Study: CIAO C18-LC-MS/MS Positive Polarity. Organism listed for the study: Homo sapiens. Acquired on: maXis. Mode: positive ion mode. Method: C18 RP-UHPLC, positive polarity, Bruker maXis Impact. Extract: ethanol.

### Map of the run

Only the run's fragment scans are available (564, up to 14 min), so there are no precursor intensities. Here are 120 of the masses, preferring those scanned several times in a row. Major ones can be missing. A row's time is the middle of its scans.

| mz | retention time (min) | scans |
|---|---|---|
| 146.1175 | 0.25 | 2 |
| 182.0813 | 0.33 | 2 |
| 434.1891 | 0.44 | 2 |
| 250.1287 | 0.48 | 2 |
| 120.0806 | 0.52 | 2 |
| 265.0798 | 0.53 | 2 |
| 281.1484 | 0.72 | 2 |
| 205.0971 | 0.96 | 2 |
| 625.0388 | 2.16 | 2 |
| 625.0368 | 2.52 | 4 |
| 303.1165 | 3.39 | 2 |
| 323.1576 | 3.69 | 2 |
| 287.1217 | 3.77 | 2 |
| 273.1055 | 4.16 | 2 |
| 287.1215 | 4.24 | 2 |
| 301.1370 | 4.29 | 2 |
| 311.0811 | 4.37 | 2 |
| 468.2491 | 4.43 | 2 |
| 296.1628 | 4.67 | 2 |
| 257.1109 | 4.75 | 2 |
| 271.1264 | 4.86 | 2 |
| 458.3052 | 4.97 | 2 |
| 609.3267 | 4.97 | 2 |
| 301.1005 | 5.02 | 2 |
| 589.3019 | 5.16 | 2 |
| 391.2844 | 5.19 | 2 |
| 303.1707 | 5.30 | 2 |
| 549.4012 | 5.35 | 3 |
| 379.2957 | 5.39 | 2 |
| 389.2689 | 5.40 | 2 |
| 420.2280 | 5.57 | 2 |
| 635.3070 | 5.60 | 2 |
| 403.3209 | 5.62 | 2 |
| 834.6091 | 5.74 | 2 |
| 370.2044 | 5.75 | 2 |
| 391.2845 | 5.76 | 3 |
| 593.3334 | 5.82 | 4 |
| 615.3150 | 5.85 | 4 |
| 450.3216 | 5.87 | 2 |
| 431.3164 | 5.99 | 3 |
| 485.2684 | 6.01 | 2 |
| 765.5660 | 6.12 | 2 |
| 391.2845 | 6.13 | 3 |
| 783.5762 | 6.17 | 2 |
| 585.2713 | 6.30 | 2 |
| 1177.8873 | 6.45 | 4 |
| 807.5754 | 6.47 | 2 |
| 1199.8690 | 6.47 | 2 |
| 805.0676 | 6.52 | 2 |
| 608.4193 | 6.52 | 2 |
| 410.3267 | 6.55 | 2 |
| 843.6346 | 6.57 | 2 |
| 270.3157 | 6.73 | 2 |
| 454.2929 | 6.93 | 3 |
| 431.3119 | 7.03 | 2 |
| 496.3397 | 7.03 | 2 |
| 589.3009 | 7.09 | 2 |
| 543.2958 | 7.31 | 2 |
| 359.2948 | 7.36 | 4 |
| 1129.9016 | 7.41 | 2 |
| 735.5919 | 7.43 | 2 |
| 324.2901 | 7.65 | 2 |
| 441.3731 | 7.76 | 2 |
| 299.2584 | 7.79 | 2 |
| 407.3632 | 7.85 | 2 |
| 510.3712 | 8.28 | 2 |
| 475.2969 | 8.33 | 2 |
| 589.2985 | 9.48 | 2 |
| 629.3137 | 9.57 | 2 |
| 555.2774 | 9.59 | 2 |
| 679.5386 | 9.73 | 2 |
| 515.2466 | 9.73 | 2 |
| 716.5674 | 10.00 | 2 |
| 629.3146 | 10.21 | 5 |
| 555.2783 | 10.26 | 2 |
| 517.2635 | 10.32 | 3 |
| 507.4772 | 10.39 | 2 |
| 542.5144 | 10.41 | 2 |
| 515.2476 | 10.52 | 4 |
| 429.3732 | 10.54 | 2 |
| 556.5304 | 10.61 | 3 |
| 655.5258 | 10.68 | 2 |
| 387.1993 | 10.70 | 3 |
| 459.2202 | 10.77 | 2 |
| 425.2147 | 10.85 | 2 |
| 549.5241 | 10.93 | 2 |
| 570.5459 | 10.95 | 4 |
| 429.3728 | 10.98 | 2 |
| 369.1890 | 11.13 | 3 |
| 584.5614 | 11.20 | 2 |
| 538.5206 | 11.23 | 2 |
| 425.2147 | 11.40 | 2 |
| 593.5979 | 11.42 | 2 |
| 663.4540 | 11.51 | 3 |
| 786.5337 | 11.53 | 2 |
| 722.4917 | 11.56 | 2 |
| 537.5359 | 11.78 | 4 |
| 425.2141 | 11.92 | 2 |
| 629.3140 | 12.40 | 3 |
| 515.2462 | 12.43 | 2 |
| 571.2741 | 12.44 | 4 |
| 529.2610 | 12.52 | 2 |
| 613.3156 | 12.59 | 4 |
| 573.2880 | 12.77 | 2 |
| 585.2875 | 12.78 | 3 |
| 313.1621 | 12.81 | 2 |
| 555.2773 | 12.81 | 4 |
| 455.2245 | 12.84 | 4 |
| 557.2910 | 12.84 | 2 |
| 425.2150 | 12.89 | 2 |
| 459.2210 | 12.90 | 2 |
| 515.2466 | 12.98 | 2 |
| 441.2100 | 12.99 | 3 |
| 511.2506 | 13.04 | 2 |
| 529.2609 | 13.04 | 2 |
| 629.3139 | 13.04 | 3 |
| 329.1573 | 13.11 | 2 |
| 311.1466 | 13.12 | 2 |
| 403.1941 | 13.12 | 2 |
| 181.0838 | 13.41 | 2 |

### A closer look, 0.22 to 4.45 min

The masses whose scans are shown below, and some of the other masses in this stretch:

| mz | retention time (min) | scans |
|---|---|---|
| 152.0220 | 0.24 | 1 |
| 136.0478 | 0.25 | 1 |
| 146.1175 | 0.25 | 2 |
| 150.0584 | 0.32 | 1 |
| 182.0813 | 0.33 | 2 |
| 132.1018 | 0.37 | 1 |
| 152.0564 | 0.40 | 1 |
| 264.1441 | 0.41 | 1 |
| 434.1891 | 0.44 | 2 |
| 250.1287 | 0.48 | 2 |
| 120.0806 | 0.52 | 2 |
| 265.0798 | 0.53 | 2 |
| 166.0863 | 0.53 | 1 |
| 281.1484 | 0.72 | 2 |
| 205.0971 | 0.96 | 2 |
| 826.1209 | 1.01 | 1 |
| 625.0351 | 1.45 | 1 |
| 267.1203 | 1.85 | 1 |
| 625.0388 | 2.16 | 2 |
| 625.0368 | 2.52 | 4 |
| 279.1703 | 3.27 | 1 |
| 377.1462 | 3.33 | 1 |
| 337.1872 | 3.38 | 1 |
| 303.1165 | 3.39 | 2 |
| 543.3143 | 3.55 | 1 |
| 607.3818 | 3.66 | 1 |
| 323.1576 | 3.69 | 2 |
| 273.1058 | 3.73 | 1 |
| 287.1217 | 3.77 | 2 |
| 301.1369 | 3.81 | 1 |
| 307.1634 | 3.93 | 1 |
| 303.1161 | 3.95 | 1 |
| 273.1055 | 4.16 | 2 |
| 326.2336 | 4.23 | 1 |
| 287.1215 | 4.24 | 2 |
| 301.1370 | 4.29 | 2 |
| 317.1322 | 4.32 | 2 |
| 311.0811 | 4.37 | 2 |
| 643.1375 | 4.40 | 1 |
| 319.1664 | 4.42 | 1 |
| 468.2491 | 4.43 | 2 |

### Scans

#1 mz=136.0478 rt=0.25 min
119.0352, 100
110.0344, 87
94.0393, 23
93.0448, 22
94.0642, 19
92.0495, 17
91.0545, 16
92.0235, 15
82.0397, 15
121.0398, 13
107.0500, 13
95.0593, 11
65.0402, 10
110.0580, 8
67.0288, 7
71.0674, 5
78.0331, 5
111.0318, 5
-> Small ions: 82.0397 C3H4N3+, 67.0288 C3H3N2+.

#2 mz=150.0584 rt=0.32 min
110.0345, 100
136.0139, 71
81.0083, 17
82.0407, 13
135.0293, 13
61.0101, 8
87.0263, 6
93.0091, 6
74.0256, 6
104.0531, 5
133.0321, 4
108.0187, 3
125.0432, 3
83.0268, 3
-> Tentative composition C5H12NO2S+. Much of the strong signal is not assigned to this ion.

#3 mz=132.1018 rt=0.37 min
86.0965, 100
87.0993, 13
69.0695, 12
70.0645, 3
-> [M+H]+ of C6H13NO2; a weak lead is Leucine, CC(C)CC(N)C(=O)O or something close to it. Likely class: Carboxylic acids and derivatives.
Assigned peaks: m/z 86.0965 C5H12N+ | m/z 69.0695 C5H9+

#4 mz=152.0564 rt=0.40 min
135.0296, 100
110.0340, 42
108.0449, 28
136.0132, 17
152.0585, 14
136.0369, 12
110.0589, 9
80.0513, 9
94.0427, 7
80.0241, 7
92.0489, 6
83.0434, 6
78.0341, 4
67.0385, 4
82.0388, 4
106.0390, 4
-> The ion is C5H6N5O+. Likely class: Imidazopyrimidines. A better scan would help confirm this.
Assigned peaks: m/z 136.0369 C5H4N4O+• | m/z 135.0296 C5H3N4O+ | m/z 110.0340 C4H4N3O+ | m/z 80.0241 C3H2N3+

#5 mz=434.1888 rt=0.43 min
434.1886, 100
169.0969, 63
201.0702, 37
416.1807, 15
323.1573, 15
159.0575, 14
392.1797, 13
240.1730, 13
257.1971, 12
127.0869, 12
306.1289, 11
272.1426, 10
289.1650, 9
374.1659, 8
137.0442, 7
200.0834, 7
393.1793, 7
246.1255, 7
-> Likely formula C17H31N5O4S2 ([M+H]+, ion C17H32N5O4S2+). A better scan would help confirm this.
Assigned peaks: m/z 434.1886 C17H32N5O4S2+ precursor | m/z 323.1573 C12H27N4O2S2+ | m/z 272.1426 C12H22N3O2S+ | m/z 257.1971 C12H25N4O2+ | m/z 200.0834 C13H12O2+• | m/z 169.0969 C8H13N2O2+ | m/z 137.0442 C5H13S2+ | m/z 127.0869 C6H11N2O+

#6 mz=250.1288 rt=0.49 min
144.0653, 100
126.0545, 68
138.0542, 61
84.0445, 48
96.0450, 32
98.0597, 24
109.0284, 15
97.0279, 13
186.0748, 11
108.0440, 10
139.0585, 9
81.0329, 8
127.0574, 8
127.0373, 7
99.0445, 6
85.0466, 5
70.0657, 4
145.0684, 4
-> [M+H]+ of C10H19NO6; best candidate, uncertain: CCOC1OC(CO)C(O)C(O)C1NC(C)=O. Likely class: Organooxygen compounds.
Chance of each structure for C10H19NO6 [M+H]+: CCOC1OC(CO)C(O)C(O)C1NC(C)=O (0.61) | COC1OC(CO)C(O)C(OC)C1NC(C)=O (0.05) | none of these (0.34)
Assigned peaks: m/z 144.0653 C6H10NO3+ | m/z 138.0542 C7H8NO2+ | m/z 126.0545 C6H8NO2+ | m/z 109.0284 C6H5O2+ | m/z 108.0440 C6H6NO+ | m/z 99.0445 C5H7O2+ | m/z 98.0597 C5H8NO+ | m/z 97.0279 C5H5O2+ | m/z 96.0450 C5H6NO+ | m/z 84.0445 C4H6NO+ | m/z 81.0329 C5H5O+ | m/z 70.0657 C4H8N+

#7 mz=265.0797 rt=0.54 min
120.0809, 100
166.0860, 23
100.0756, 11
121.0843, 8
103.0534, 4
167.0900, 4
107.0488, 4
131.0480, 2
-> [M+Na]+ of C10H14N2O5; a weak lead is 5-Methyl-3-deoxyuridine, Cc1cn(C2OC(CO)CC2O)c(=O)[nH]c1=O or something close to it. Another ion of the same compound would help confirm this.
Assigned peaks: m/z 166.0860 C9H12NO2+ | m/z 120.0809 C8H10N+ | m/z 103.0534 C8H7+ | m/z 100.0756 C5H10NO+

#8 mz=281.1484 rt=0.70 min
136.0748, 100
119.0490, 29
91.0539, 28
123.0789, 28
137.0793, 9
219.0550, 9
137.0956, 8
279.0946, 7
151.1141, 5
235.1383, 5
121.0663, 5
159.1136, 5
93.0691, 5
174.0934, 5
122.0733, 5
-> Small ions: 137.0956 C9H13O+, 91.0539 C7H7+.

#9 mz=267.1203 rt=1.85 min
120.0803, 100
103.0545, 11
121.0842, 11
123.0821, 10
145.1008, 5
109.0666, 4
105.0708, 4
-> Small ions: 120.0803 C8H10N+, 103.0545 C8H7+.

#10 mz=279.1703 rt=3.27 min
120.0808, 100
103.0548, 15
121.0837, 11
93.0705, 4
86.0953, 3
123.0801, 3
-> [M+H]+ of C15H22N2O3; a weak lead is 2-[[(2S)-2-amino-3-phenylpropanoyl]amino]hexanoic acid, CCCCC(NC(=O)C(N)Cc1ccccc1)C(=O)O or something close to it. Likely class: Carboxylic acids and derivatives.
Assigned peaks: m/z 120.0808 C8H10N+ | m/z 103.0548 C8H7+

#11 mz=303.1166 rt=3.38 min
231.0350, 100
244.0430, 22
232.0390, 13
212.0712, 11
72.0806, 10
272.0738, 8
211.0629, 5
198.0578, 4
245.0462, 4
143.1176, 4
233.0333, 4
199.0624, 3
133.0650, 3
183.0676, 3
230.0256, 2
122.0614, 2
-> Tentative formulas, best first: C16H19N2O2S+ 0.66. If right, neutral C16H18N2O2S, [M+H]+. Assuming C16H19N2O2S+: assigned product ions: 272.0738 C15H14NO2S+, 244.0430 C13H10NO2S+, 212.0712 C13H10NO2+, 198.0578 C9H12NO2S+, 72.0806 C4H10N+. Precursor loses C3H9N to 244.0430.

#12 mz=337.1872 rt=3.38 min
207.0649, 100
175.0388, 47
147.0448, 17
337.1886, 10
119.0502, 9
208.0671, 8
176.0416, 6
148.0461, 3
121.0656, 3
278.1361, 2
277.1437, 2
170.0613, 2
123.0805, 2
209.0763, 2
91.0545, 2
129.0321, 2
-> [M+H]+ of C16H24N4O4; best candidate, uncertain: Sinapoylagmatine, COc1cc(C=CC(=O)NCCCCN=C(N)N)cc(OC)c1O. Likely class: Cinnamic acids and derivatives.
Chance of each structure for C16H24N4O4 [M+H]+: Sinapoylagmatine, COc1cc(C=CC(=O)NCCCCN=C(N)N)cc(OC)c1O (0.65) | none of these (0.35)
Assigned peaks: m/z 337.1886 C16H25N4O4+ precursor | m/z 207.0649 C11H11O4+ | m/z 175.0388 C10H7O3+ | m/z 147.0448 C9H7O2+

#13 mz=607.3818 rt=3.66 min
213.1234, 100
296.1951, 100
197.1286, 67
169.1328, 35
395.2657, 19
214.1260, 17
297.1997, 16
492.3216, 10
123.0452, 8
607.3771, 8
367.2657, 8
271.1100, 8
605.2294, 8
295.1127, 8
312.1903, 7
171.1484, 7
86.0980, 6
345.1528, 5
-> [M+H]+ of C30H50N6O7; a weak lead is CC(C)C(NC(=O)C1CCCN1)C(=O)NC(C(=O)NC(C(=O)N1CCCC1C(=O)N1CCCC1C(=O)O)C(C)C)C(C)C or something close to it. Likely class: Polypeptides.
Assigned peaks: m/z 607.3771 C30H51N6O7+ precursor | m/z 492.3216 C28H40N6O2+• | m/z 395.2657 C20H35N4O4+ | m/z 367.2657 C14H35N6O5+ | m/z 296.1951 C13H24N6O2+• | m/z 213.1234 C10H17N2O3+ | m/z 197.1286 C10H17N2O2+ | m/z 171.1484 C9H19N2O+ | m/z 169.1328 C9H17N2O+

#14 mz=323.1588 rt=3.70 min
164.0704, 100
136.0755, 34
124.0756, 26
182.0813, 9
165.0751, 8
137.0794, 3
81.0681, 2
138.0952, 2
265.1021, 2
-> Tentative composition C16H23N2O5+.
Assigned peaks: m/z 182.0813 C9H12NO3+ | m/z 164.0704 C9H10NO2+ | m/z 136.0755 C8H10NO+ | m/z 124.0756 C7H10NO+

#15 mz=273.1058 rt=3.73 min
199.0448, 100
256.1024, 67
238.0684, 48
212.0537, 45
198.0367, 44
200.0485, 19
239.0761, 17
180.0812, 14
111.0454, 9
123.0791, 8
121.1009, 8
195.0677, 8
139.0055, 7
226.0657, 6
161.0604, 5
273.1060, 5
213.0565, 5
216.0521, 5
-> Tentative formulas, best first: C15H17N2OS+ 0.91. If right, neutral C15H16N2OS, [M+H]+. Assuming C15H17N2OS+: assigned product ions: 238.0684 C15H12NS+, 212.0537 C13H10NS+, 198.0367 C12H8NS+, 180.0812 C13H10N+. Precursor loses H2O + NH3 to 238.0684.

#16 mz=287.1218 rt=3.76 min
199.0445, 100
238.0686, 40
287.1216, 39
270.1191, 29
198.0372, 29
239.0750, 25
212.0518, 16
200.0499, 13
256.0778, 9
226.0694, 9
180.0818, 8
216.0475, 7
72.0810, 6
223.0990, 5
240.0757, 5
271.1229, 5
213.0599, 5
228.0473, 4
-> Tentative composition C16H19N2OS+. Likely class: Benzothiazines.
Chance of each structure for C16H18N2OS [M+H]+: N-methyl-1-(5-oxophenothiazin-10-yl)propan-2-amine, CNC(C)CN1c2ccccc2S(=O)c2ccccc21 (0.45) | none of these (0.55)
Assigned peaks: m/z 287.1216 C16H19N2OS+ precursor | m/z 270.1191 C16H18N2S+• | m/z 238.0686 C15H12NS+ | m/z 216.0475 C12H10NOS+ | m/z 212.0518 C13H10NS+ | m/z 199.0445 C12H9NS+• | m/z 198.0372 C12H8NS+ | m/z 72.0810 C4H10N+

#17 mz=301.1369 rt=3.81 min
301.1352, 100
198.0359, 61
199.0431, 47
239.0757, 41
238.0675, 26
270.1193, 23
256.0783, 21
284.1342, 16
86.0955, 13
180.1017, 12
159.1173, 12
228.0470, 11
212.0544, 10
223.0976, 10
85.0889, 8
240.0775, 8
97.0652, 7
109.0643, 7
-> Likely formula C17H20N2OS ([M+H]+, ion C17H21N2OS+).
Chance of each structure for C17H20N2OS [M+H]+: Promethazine sulfoxide, CC(CN1c2ccccc2S(=O)c2ccccc21)N(C)C (0.09) | 1-(dimethylamino)-3-(10-phenothiazinyl)-2-propanol, CN(C)CC(O)CN1c2ccccc2Sc2ccccc21 (0.07) | CN(C)CC(CO)N1c2ccccc2Sc2ccccc21 (in silico) (0.03) | none of these (0.81)
Assigned peaks: m/z 301.1352 C17H21N2OS+ precursor | m/z 284.1342 C17H20N2S+• | m/z 270.1193 C16H18N2S+• | m/z 256.0783 C15H14NOS+ | m/z 239.0757 C15H13NS+• | m/z 238.0675 C15H12NS+ | m/z 228.0470 C13H10NOS+ | m/z 159.1173 C12H15+ | m/z 109.0643 C7H9O+ | m/z 97.0652 C6H9O+ | m/z 86.0955 C5H12N+

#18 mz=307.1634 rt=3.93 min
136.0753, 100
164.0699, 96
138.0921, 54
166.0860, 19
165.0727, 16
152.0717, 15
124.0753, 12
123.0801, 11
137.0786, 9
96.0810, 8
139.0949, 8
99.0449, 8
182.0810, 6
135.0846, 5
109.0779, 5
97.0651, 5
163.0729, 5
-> Small ions: 136.0753 C8H10NO+, 124.0753 C7H10NO+, 97.0651 C6H9O+, 96.0810 C6H10N+.

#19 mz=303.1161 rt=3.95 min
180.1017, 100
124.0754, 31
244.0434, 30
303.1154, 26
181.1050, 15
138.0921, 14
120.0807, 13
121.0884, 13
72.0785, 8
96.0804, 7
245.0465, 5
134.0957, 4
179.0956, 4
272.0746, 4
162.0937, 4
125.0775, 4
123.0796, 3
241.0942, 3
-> Tentative composition C16H19N2O2S+.
Assigned peaks: m/z 303.1154 C16H19N2O2S+ precursor | m/z 272.0746 C15H14NO2S+ | m/z 244.0434 C13H10NO2S+ | m/z 180.1017 C10H14NO2+ | m/z 138.0921 C8H12NO+ | m/z 134.0957 C9H12N+ | m/z 124.0754 C7H10NO+ | m/z 120.0807 C8H10N+ | m/z 96.0804 C6H10N+

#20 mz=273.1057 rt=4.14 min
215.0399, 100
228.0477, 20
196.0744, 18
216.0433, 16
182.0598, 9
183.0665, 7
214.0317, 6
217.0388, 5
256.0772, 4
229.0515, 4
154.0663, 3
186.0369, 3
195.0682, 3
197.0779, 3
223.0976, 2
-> Tentative composition C15H17N2OS+. Likely class: Benzothiazines.
Assigned peaks: m/z 228.0477 C13H10NOS+ | m/z 215.0399 C12H9NOS+• | m/z 214.0317 C12H8NOS+ | m/z 182.0598 C12H8NO+

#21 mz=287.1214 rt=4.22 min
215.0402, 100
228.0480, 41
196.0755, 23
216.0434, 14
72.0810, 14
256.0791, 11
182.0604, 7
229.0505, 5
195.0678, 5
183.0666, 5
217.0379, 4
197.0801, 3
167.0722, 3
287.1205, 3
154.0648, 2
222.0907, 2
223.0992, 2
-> [M+H]+ of C16H18N2OS; a weak lead is 10-[3-(methylamino)propyl]phenothiazin-3-ol, CNCCCN1c2ccccc2Sc2cc(O)ccc21 or something close to it. Likely class: Benzothiazines.
Chance of each structure for C16H18N2OS [M+H]+: 10-[3-(methylamino)propyl]phenothiazin-3-ol, CNCCCN1c2ccccc2Sc2cc(O)ccc21 (0.18) | none of these (0.82)
Assigned peaks: m/z 287.1205 C16H19N2OS+ precursor | m/z 256.0791 C15H14NOS+ | m/z 228.0480 C13H10NOS+ | m/z 215.0402 C12H9NOS+• | m/z 196.0755 C13H10NO+ | m/z 182.0604 C12H8NO+ | m/z 72.0810 C4H10N+

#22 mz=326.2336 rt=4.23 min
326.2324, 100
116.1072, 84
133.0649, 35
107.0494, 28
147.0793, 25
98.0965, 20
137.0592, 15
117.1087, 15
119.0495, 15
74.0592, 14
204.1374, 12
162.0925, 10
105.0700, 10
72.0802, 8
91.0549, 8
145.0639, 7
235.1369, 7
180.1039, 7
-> [M+H]+ of C18H31NO4; best candidate, uncertain: Bisoprolol, CC(C)NCC(O)COc1ccc(COCCOC(C)C)cc1. Likely class: Benzene and substituted derivatives.
Chance of each structure for C18H31NO4 [M+H]+: Bisoprolol, CC(C)NCC(O)COc1ccc(COCCOC(C)C)cc1 (0.58) | none of these (0.42)
Assigned peaks: m/z 326.2324 C18H32NO4+ precursor | m/z 145.0639 C10H9O+ | m/z 133.0649 C9H9O+ | m/z 119.0495 C8H7O+ | m/z 116.1072 C6H14NO+ | m/z 107.0494 C7H7O+ | m/z 105.0700 C8H9+ | m/z 98.0965 C6H12N+ | m/z 91.0549 C7H7+ | m/z 74.0592 C3H8NO+ | m/z 72.0802 C4H10N+

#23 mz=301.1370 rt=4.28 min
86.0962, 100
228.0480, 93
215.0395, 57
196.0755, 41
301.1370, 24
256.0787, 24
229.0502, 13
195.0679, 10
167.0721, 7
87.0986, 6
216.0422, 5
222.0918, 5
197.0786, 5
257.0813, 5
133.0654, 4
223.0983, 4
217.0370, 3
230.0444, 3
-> [M+H]+ of C17H20N2OS; a weak lead is 10-[3-(dimethylamino)propyl]phenothiazin-3-ol, CN(C)CCCN1c2ccccc2Sc2cc(O)ccc21 or something close to it. Likely class: Benzothiazines.
Chance of each structure for C17H20N2OS [M+H]+: 10-[3-(dimethylamino)propyl]phenothiazin-3-ol, CN(C)CCCN1c2ccccc2Sc2cc(O)ccc21 (0.21) | 10-[3-(dimethylamino)propyl]phenothiazin-2-ol, CN(C)CCCN1c2ccccc2Sc2ccc(O)cc21 (0.06) | none of these (0.73)
Assigned peaks: m/z 301.1370 C17H21N2OS+ precursor | m/z 256.0787 C15H14NOS+ | m/z 228.0480 C13H10NOS+ | m/z 222.0918 C15H12NO+ | m/z 215.0395 C12H9NOS+• | m/z 196.0755 C13H10NO+ | m/z 133.0654 C9H9O+ | m/z 86.0962 C5H12N+

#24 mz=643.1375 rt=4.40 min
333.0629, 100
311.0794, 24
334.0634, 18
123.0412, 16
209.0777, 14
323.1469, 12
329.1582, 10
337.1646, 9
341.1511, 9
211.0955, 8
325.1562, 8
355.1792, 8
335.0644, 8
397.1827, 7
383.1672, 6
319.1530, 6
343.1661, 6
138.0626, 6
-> Tentative composition C24H28N8NaO8S2+. A better scan would help confirm this.
Assigned peaks: m/z 397.1827 C16H25N6O6+

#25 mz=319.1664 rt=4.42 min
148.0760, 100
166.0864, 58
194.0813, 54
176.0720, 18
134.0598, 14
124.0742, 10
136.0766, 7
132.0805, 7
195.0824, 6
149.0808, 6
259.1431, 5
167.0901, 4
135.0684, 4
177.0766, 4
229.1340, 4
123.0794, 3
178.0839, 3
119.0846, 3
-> Likely formula C17H22N2O4 ([M+H]+, ion C17H23N2O4+).
Assigned peaks: m/z 259.1431 C15H19N2O2+ | m/z 194.0813 C10H12NO3+ | m/z 166.0864 C9H12NO2+ | m/z 148.0760 C9H10NO+ | m/z 136.0766 C8H10NO+ | m/z 134.0598 C8H8NO+ | m/z 132.0805 C9H10N+

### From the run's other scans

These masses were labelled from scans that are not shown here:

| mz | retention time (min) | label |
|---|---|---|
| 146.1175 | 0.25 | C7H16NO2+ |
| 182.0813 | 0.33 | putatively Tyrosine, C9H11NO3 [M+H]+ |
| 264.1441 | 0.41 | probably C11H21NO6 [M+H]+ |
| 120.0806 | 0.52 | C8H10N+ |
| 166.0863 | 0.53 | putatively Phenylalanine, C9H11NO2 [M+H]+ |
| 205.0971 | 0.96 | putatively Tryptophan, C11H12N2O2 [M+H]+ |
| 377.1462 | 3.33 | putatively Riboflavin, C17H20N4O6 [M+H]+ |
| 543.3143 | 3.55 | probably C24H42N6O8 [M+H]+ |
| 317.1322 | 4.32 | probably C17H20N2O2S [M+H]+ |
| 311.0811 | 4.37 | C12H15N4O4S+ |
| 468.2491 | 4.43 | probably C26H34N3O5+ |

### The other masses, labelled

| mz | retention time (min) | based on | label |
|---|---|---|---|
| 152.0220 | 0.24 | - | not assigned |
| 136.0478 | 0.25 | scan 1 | not assigned |
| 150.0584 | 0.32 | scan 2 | tentatively C5H12NO2S+ (the spectrum may be mixed) |
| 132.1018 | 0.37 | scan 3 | tentatively Leucine or an isomer, C6H13NO2 [M+H]+ |
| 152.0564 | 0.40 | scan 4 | probably C5H6N5O+ |
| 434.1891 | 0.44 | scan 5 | probably C17H31N5O4S2 [M+H]+ |
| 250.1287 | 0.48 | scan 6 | tentatively CCOC1OC(CO)C(O)C(O)C1NC(C)=O, C10H19NO6 [M+H]+ |
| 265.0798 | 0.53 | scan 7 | tentatively 5-Methyl-3-deoxyuridine or an isomer, C10H14N2O5 [M+Na]+ |
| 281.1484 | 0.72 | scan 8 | not assigned |
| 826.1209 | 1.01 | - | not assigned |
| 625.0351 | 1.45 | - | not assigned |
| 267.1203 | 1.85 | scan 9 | not assigned |
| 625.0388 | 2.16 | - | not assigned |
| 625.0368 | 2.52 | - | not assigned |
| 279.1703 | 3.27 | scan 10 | tentatively 2-[[(2S)-2-amino-3-phenylpropanoyl]amino]hexanoic acid or an isomer, C15H22N2O3 [M+H]+ |
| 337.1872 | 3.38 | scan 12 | tentatively Sinapoylagmatine, C16H24N4O4 [M+H]+ |
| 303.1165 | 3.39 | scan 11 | not assigned |
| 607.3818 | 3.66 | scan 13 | tentatively CC(C)C(NC(=O)C1CCCN1)C(=O)NC(C(=O)NC(C(=O)N1CCCC1C(=O)N1CCCC1C(=O)O)C(C)C)C(C)C or an isomer, C30H50N6O7 [M+H]+ |
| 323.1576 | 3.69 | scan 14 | tentatively C16H23N2O5+ |
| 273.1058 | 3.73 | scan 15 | not assigned |
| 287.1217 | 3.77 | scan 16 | tentatively C16H19N2OS+ |
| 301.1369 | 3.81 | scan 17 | probably C17H20N2OS [M+H]+ |
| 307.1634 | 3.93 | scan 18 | not assigned |
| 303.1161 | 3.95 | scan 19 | tentatively C16H19N2O2S+ |
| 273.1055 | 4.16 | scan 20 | tentatively C15H17N2OS+ |
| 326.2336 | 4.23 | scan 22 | tentatively Bisoprolol, C18H31NO4 [M+H]+ |
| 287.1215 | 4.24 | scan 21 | tentatively 10-[3-(methylamino)propyl]phenothiazin-3-ol or an isomer, C16H18N2OS [M+H]+ |
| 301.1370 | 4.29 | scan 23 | tentatively 10-[3-(dimethylamino)propyl]phenothiazin-3-ol or an isomer, C17H20N2OS [M+H]+ |
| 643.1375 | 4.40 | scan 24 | tentatively C24H28N8NaO8S2+ |
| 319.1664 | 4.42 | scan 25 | probably C17H22N2O4 [M+H]+ |